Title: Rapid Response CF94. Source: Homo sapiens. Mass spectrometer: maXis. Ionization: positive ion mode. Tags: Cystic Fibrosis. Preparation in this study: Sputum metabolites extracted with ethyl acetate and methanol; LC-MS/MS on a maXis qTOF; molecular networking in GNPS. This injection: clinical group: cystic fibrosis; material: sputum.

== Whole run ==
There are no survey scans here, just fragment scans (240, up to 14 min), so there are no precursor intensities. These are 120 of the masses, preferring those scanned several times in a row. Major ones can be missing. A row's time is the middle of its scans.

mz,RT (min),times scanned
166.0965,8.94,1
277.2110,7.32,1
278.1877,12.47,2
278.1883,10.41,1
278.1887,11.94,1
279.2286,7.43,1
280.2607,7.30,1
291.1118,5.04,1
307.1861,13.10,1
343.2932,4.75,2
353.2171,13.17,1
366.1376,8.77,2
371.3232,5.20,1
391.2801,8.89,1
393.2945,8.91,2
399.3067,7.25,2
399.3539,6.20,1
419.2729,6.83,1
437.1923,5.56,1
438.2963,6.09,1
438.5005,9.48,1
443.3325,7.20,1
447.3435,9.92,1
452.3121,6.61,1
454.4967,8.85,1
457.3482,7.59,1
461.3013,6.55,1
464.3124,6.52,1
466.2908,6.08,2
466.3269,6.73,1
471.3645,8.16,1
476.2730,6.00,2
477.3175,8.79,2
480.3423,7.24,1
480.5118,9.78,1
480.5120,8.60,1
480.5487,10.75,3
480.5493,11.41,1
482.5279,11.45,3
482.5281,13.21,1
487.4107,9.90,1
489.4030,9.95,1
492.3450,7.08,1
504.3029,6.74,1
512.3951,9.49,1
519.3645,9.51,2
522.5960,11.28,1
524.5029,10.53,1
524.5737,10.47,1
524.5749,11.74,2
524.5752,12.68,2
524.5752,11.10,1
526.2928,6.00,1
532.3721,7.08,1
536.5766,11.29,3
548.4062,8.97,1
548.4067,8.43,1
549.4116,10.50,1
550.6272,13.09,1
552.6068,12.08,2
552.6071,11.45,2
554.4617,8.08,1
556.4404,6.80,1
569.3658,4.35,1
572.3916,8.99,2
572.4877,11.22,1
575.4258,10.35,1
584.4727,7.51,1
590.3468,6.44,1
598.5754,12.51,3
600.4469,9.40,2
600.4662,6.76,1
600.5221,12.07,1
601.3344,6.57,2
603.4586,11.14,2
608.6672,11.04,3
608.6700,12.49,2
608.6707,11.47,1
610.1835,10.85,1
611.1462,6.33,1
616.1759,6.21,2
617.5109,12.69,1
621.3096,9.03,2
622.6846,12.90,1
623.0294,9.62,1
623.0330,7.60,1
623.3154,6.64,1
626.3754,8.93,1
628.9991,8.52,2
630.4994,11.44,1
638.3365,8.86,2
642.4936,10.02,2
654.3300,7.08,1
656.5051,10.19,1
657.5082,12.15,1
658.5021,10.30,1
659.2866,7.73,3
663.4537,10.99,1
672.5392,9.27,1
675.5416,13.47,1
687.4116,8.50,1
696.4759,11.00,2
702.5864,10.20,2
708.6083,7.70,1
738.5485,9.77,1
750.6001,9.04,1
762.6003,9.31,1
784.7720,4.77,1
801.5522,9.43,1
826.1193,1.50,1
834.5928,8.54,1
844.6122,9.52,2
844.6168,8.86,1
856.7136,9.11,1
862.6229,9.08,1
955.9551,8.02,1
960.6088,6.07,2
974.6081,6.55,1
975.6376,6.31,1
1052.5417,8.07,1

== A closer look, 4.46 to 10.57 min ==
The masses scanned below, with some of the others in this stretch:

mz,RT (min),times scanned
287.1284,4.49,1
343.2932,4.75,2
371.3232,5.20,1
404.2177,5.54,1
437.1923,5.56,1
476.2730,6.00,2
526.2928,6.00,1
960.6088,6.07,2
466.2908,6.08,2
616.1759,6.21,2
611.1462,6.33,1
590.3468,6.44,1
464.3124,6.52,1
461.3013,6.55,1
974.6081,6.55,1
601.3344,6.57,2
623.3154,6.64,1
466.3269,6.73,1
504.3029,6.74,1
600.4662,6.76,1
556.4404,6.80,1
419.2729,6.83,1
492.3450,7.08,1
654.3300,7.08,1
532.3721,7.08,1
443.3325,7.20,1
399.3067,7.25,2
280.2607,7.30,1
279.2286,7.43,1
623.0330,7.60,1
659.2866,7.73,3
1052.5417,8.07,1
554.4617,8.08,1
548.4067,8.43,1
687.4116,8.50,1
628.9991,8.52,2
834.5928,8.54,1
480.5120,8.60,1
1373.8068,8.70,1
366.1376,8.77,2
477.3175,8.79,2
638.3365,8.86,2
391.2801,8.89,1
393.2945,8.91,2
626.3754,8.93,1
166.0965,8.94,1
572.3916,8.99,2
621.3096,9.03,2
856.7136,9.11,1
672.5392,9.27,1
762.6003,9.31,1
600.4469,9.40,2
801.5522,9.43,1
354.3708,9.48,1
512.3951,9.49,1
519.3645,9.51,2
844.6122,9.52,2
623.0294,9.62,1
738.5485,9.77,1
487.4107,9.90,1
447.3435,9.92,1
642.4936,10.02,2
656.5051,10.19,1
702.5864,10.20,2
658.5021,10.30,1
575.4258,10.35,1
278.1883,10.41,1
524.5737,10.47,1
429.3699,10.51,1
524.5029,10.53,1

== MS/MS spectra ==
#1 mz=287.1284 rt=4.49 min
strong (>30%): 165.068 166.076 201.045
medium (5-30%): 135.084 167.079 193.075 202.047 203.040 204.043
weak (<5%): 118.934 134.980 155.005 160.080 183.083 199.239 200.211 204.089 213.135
Likely 1-[(4-Chlorophenyl)phenylmethyl]piperazine, Clc1ccc(C(c2ccccc2)N2CCNCC2)cc1 (C17H19ClN2, [M+H]+). Some main peaks are unassigned, so the spectrum may be mixed.

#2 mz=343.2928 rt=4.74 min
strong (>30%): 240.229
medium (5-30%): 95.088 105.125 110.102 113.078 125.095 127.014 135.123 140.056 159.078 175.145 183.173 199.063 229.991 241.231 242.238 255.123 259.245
Tentative composition C19H39N2O3+. Some main peaks are unassigned, so the spectrum may be mixed.

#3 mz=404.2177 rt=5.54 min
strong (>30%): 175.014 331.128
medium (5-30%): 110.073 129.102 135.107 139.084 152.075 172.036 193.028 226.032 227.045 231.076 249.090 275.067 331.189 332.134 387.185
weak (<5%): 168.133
Tentative composition C19H35NO6P+.

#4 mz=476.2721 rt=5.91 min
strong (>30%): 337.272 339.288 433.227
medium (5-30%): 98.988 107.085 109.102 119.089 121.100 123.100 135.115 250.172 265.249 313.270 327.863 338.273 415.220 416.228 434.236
Tentative composition C21H44NNaO7P+. Confidence 0.58.
Peak assignments: 107.085 = C8H11+; 121.100 = C9H13+; 337.272 = C19H38NaO3+; 339.288 = C19H40NaO3+; 415.220 = C19H37NaO6P+

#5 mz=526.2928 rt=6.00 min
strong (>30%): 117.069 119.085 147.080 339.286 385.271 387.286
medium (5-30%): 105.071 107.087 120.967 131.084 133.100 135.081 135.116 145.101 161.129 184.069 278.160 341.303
Tentative composition C27H45NO7P+.

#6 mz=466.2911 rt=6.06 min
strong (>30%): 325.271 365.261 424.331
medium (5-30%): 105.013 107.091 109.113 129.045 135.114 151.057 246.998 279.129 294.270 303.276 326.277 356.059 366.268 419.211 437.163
Tentative composition C22H45NO7P+. This scan alone may not settle the call. Some main peaks are unassigned, so the spectrum may be mixed.

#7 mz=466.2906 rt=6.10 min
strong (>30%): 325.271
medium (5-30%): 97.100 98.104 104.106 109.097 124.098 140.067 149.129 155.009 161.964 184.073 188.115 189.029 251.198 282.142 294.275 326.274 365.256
Tentative composition C22H45NO7P+.

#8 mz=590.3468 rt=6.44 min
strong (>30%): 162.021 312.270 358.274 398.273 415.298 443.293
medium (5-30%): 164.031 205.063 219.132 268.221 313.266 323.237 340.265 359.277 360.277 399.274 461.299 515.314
Ion C28H52N3O8S+, likely [M+H]+ of C28H51N3O8S; structure open. Confidence 0.87.
Peak assignments: 205.063 = C13H7N3+•; 312.270 = C19H38NS+; 313.266 = C18H37N2S+; 358.274 = C23H36NO2+; 398.273 = C22H40NO3S+; 443.293 = C23H43N2O4S+; 461.299 = C26H41N2O5+; 515.314 = C26H47N2O6S+

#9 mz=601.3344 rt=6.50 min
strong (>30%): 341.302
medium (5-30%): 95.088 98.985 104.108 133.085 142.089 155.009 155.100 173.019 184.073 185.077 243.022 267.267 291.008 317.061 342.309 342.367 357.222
Tentative composition C27H54O12P+.

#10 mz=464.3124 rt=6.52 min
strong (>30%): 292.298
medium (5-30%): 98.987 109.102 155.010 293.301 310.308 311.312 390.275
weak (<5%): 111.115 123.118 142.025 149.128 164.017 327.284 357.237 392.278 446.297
The ion is C23H47NO6P+.

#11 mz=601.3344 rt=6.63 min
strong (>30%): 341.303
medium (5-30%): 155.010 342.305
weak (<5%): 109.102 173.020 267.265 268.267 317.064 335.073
The ion is C27H54O12P+.

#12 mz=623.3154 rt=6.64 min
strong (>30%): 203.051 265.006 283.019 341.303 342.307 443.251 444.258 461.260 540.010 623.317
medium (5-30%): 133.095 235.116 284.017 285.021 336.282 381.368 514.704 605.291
The ion is C27H53NaO12P+. This ion alone may not settle the call.

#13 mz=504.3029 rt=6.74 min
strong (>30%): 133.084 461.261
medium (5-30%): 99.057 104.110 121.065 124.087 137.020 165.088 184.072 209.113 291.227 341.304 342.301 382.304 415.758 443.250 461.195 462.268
Tentative composition C23H48NNaO7P+.

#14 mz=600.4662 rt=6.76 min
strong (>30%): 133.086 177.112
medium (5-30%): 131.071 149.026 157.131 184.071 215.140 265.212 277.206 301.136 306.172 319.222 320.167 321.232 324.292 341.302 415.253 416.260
Tentatively Polidocanol, CCCCCCCCCCCCOCCOCCOCCOCCOCCOCCOCCOCCOCCO or a related isomer (C30H62O10, [M+NH4]+).

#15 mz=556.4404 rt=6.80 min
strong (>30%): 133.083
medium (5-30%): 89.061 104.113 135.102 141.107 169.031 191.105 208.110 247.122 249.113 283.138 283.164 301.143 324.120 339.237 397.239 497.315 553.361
Ion C28H62NO9+, likely [M+NH4]+ of C28H58O9; structure open. Some main peaks are unassigned, so the spectrum may be mixed.

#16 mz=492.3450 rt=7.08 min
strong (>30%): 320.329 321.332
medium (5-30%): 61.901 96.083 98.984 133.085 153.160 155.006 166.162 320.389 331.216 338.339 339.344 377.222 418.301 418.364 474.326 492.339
Tentative composition C25H51NO6P+.

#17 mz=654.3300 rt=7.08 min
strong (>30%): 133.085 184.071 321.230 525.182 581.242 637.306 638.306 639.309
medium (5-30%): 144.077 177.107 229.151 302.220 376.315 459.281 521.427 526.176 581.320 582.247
Tentative composition C33H54NO8P2+. This spectrum alone may not be enough to confirm it.

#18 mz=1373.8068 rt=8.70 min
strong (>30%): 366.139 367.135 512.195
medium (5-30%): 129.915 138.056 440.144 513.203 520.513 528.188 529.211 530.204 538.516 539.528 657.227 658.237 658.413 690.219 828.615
Tentative composition C66H121N2O27+. Confidence 0.58.
Peak assignments: 138.056 = C7H8NO2+; 366.139 = C14H24NO10+; 440.144 = C34H18N+

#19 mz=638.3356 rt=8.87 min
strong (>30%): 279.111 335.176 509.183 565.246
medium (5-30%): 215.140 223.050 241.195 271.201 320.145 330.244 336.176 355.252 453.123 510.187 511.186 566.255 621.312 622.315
Tentative composition C33H54NO7P2+. Confidence 0.58.
Ranked candidates for C33H50O7P2 [M+NH4]+: CC(C)(C)c1ccc(OP2OCC3(CO2)COP(=O)(Oc2ccc(C(C)(C)C)cc2C(C)(C)C)OC3)c(C(C)(C)C)c1 0.12; none of these 0.88
Peak assignments: 223.050 = C4H17O6P2+; 241.195 = C18H25+; 279.111 = C8H25O6P2+; 330.244 = C21H32NO2+; 336.176 = C25H22N+; 355.252 = C17H41O3P2+; 453.123 = C21H27O7P2+; 509.183 = C25H35O7P2+; 565.246 = C29H43O7P2+; 566.255 = C29H44O7P2+•; 621.312 = C33H51O7P2+

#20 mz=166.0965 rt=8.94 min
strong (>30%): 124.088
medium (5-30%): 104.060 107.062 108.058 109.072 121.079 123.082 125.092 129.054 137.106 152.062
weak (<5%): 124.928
Ion C8H12N3O+, likely [M+H]+ of C8H11N3O; structure open. Confidence 0.91. Likely class: Organonitrogen compounds.
Ranked candidates for C8H11N3O [M+H]+: N-(4,6-dimethylpyrimidin-2-yl)acetamide, CC(=O)Nc1nc(C)cc(C)n1 0.05; N-(2,5-dimethylpyrimidin-4-yl)acetamide, CC(=O)Nc1nc(C)ncc1C (in silico) 0.05; none of these 0.90
Peak assignments: 124.088 = C6H10N3+

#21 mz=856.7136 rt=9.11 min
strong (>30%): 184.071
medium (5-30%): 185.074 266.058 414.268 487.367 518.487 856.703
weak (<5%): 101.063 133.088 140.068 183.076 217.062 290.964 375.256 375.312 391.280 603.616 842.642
Tentative composition C50H99NO7P+.

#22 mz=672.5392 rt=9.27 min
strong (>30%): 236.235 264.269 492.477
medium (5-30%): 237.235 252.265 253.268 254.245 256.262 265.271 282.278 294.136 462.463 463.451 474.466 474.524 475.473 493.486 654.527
Tentatively the lipid HexCer 32:1;O2 (C38H73NO8, [M+H]+). Confidence 0.69.
Peak assignments: 256.262 = C16H34NO+; 264.269 = C18H34N+; 282.278 = C18H36NO+; 463.451 = C31H59O2+; 474.466 = C32H60NO+; 492.477 = C32H62NO2+

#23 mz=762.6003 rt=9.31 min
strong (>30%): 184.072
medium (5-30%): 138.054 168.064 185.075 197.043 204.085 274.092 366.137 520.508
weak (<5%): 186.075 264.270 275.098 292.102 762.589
The ion is C42H85NO8P+. Confidence 0.98. Likely class: Glycerophospholipids.
Peak assignments: 138.054 = C7H8NO2+; 264.270 = C18H34N+; 520.508 = C34H66NO2+

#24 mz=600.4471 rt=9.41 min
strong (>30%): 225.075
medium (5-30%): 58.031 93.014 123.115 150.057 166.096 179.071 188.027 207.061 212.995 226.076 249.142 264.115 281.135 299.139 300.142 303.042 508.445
Tentative composition C33H62NO8+. This scan alone may not settle the call.

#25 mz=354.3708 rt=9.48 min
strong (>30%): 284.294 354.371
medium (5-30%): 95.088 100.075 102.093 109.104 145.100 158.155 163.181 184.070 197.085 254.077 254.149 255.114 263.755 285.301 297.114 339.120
Ion C23H48NO+, likely [M+H]+ of C23H47NO; structure open.

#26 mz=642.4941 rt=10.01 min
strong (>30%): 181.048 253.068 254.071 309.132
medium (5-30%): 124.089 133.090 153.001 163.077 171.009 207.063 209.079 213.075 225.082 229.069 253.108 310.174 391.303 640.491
Tentative composition C36H68NO8+. This scan alone may not settle the call.

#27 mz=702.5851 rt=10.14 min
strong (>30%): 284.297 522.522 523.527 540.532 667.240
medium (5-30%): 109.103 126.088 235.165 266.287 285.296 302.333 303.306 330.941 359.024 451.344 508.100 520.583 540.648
Ion C40H80NO8+, likely [M+H]+ of C40H79NO8; structure open.

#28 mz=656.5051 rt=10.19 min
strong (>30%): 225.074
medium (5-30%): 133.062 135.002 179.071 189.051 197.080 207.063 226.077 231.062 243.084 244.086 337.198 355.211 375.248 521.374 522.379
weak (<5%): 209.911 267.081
Tentative composition C37H70NO8+. This spectrum alone may not be enough to confirm it.

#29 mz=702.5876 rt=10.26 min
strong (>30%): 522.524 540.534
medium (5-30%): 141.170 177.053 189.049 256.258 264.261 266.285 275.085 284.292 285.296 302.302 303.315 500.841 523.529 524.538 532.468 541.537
Ion C40H80NO8+, likely [M+H]+ of C40H79NO8; structure open. Confidence 0.78. Likely class: Sphingolipids.
Peak assignments: 266.285 = C18H36N+; 522.524 = C34H68NO2+; 524.538 = C34H70NO2+; 540.534 = C34H70NO3+; 541.537 = C38H69O+

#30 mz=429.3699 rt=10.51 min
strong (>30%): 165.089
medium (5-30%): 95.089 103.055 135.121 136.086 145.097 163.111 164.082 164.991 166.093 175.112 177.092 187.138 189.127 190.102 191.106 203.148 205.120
Tentative composition C29H49O2+. Some main peaks are unassigned, so the spectrum may be mixed.

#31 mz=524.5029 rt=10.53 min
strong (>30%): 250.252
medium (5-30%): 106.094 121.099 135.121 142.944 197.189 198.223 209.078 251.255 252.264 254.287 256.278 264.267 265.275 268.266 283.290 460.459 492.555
Tentatively the lipid Cer 33:1;O2 (C33H65NO3, [M+H]+).

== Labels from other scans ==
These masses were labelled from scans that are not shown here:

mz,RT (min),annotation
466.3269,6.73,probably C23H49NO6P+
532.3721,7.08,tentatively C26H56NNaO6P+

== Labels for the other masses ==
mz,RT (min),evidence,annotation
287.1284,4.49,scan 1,"likely 1-[(4-Chlorophenyl)phenylmethyl]piperazine, C17H19ClN2 [M+H]+ (the spectrum may be mixed)"
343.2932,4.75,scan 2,tentatively C19H39N2O3+ (the spectrum may be mixed)
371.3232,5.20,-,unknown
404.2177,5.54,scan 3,tentatively C19H35NO6P+
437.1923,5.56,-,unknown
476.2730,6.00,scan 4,tentatively C21H44NNaO7P+
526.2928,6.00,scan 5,tentatively C27H45NO7P+
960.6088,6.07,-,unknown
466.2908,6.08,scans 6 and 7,tentatively C22H45NO7P+ (the spectrum may be mixed)
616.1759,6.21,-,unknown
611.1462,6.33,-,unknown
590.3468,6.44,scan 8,probably C28H51N3O8S [M+H]+
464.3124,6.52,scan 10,probably C23H47NO6P+
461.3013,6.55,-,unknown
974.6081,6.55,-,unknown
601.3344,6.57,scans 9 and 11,tentatively C27H54O12P+
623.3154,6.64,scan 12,probably C27H53NaO12P+
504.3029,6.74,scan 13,tentatively C23H48NNaO7P+
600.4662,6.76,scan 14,"tentatively Polidocanol or an isomer, C30H62O10 [M+NH4]+, usually a lab contaminant"
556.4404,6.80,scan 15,probably C28H58O9 [M+NH4]+ (the spectrum may be mixed)
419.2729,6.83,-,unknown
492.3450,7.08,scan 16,tentatively C25H51NO6P+
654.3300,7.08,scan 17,tentatively C33H54NO8P2+
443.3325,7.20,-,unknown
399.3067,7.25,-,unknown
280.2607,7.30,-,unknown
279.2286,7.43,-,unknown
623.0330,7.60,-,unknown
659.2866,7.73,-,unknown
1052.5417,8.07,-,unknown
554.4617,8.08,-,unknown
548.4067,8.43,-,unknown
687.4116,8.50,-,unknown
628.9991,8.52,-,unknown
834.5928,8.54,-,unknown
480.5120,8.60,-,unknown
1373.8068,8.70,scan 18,tentatively C66H121N2O27+
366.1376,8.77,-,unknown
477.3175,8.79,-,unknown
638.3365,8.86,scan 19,tentatively C33H54NO7P2+
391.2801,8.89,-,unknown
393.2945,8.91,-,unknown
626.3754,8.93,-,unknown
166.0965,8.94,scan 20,probably C8H11N3O [M+H]+
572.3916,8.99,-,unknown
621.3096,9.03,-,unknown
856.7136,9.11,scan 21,tentatively C50H99NO7P+
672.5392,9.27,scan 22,"tentatively HexCer 32:1;O2, C38H73NO8 [M+H]+"
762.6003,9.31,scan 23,C42H85NO8P+
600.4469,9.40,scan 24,tentatively C33H62NO8+
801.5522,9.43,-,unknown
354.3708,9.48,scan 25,probably C23H47NO [M+H]+
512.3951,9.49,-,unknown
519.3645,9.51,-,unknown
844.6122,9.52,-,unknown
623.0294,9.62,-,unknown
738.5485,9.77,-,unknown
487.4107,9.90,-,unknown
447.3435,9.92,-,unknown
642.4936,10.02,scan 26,tentatively C36H68NO8+
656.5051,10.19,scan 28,tentatively C37H70NO8+
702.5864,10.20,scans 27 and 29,probably C40H79NO8 [M+H]+
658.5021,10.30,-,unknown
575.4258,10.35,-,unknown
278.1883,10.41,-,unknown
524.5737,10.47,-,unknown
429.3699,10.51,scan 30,tentatively C29H49O2+ (the spectrum may be mixed)
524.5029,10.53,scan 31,"tentatively Cer 33:1;O2, C33H65NO3 [M+H]+"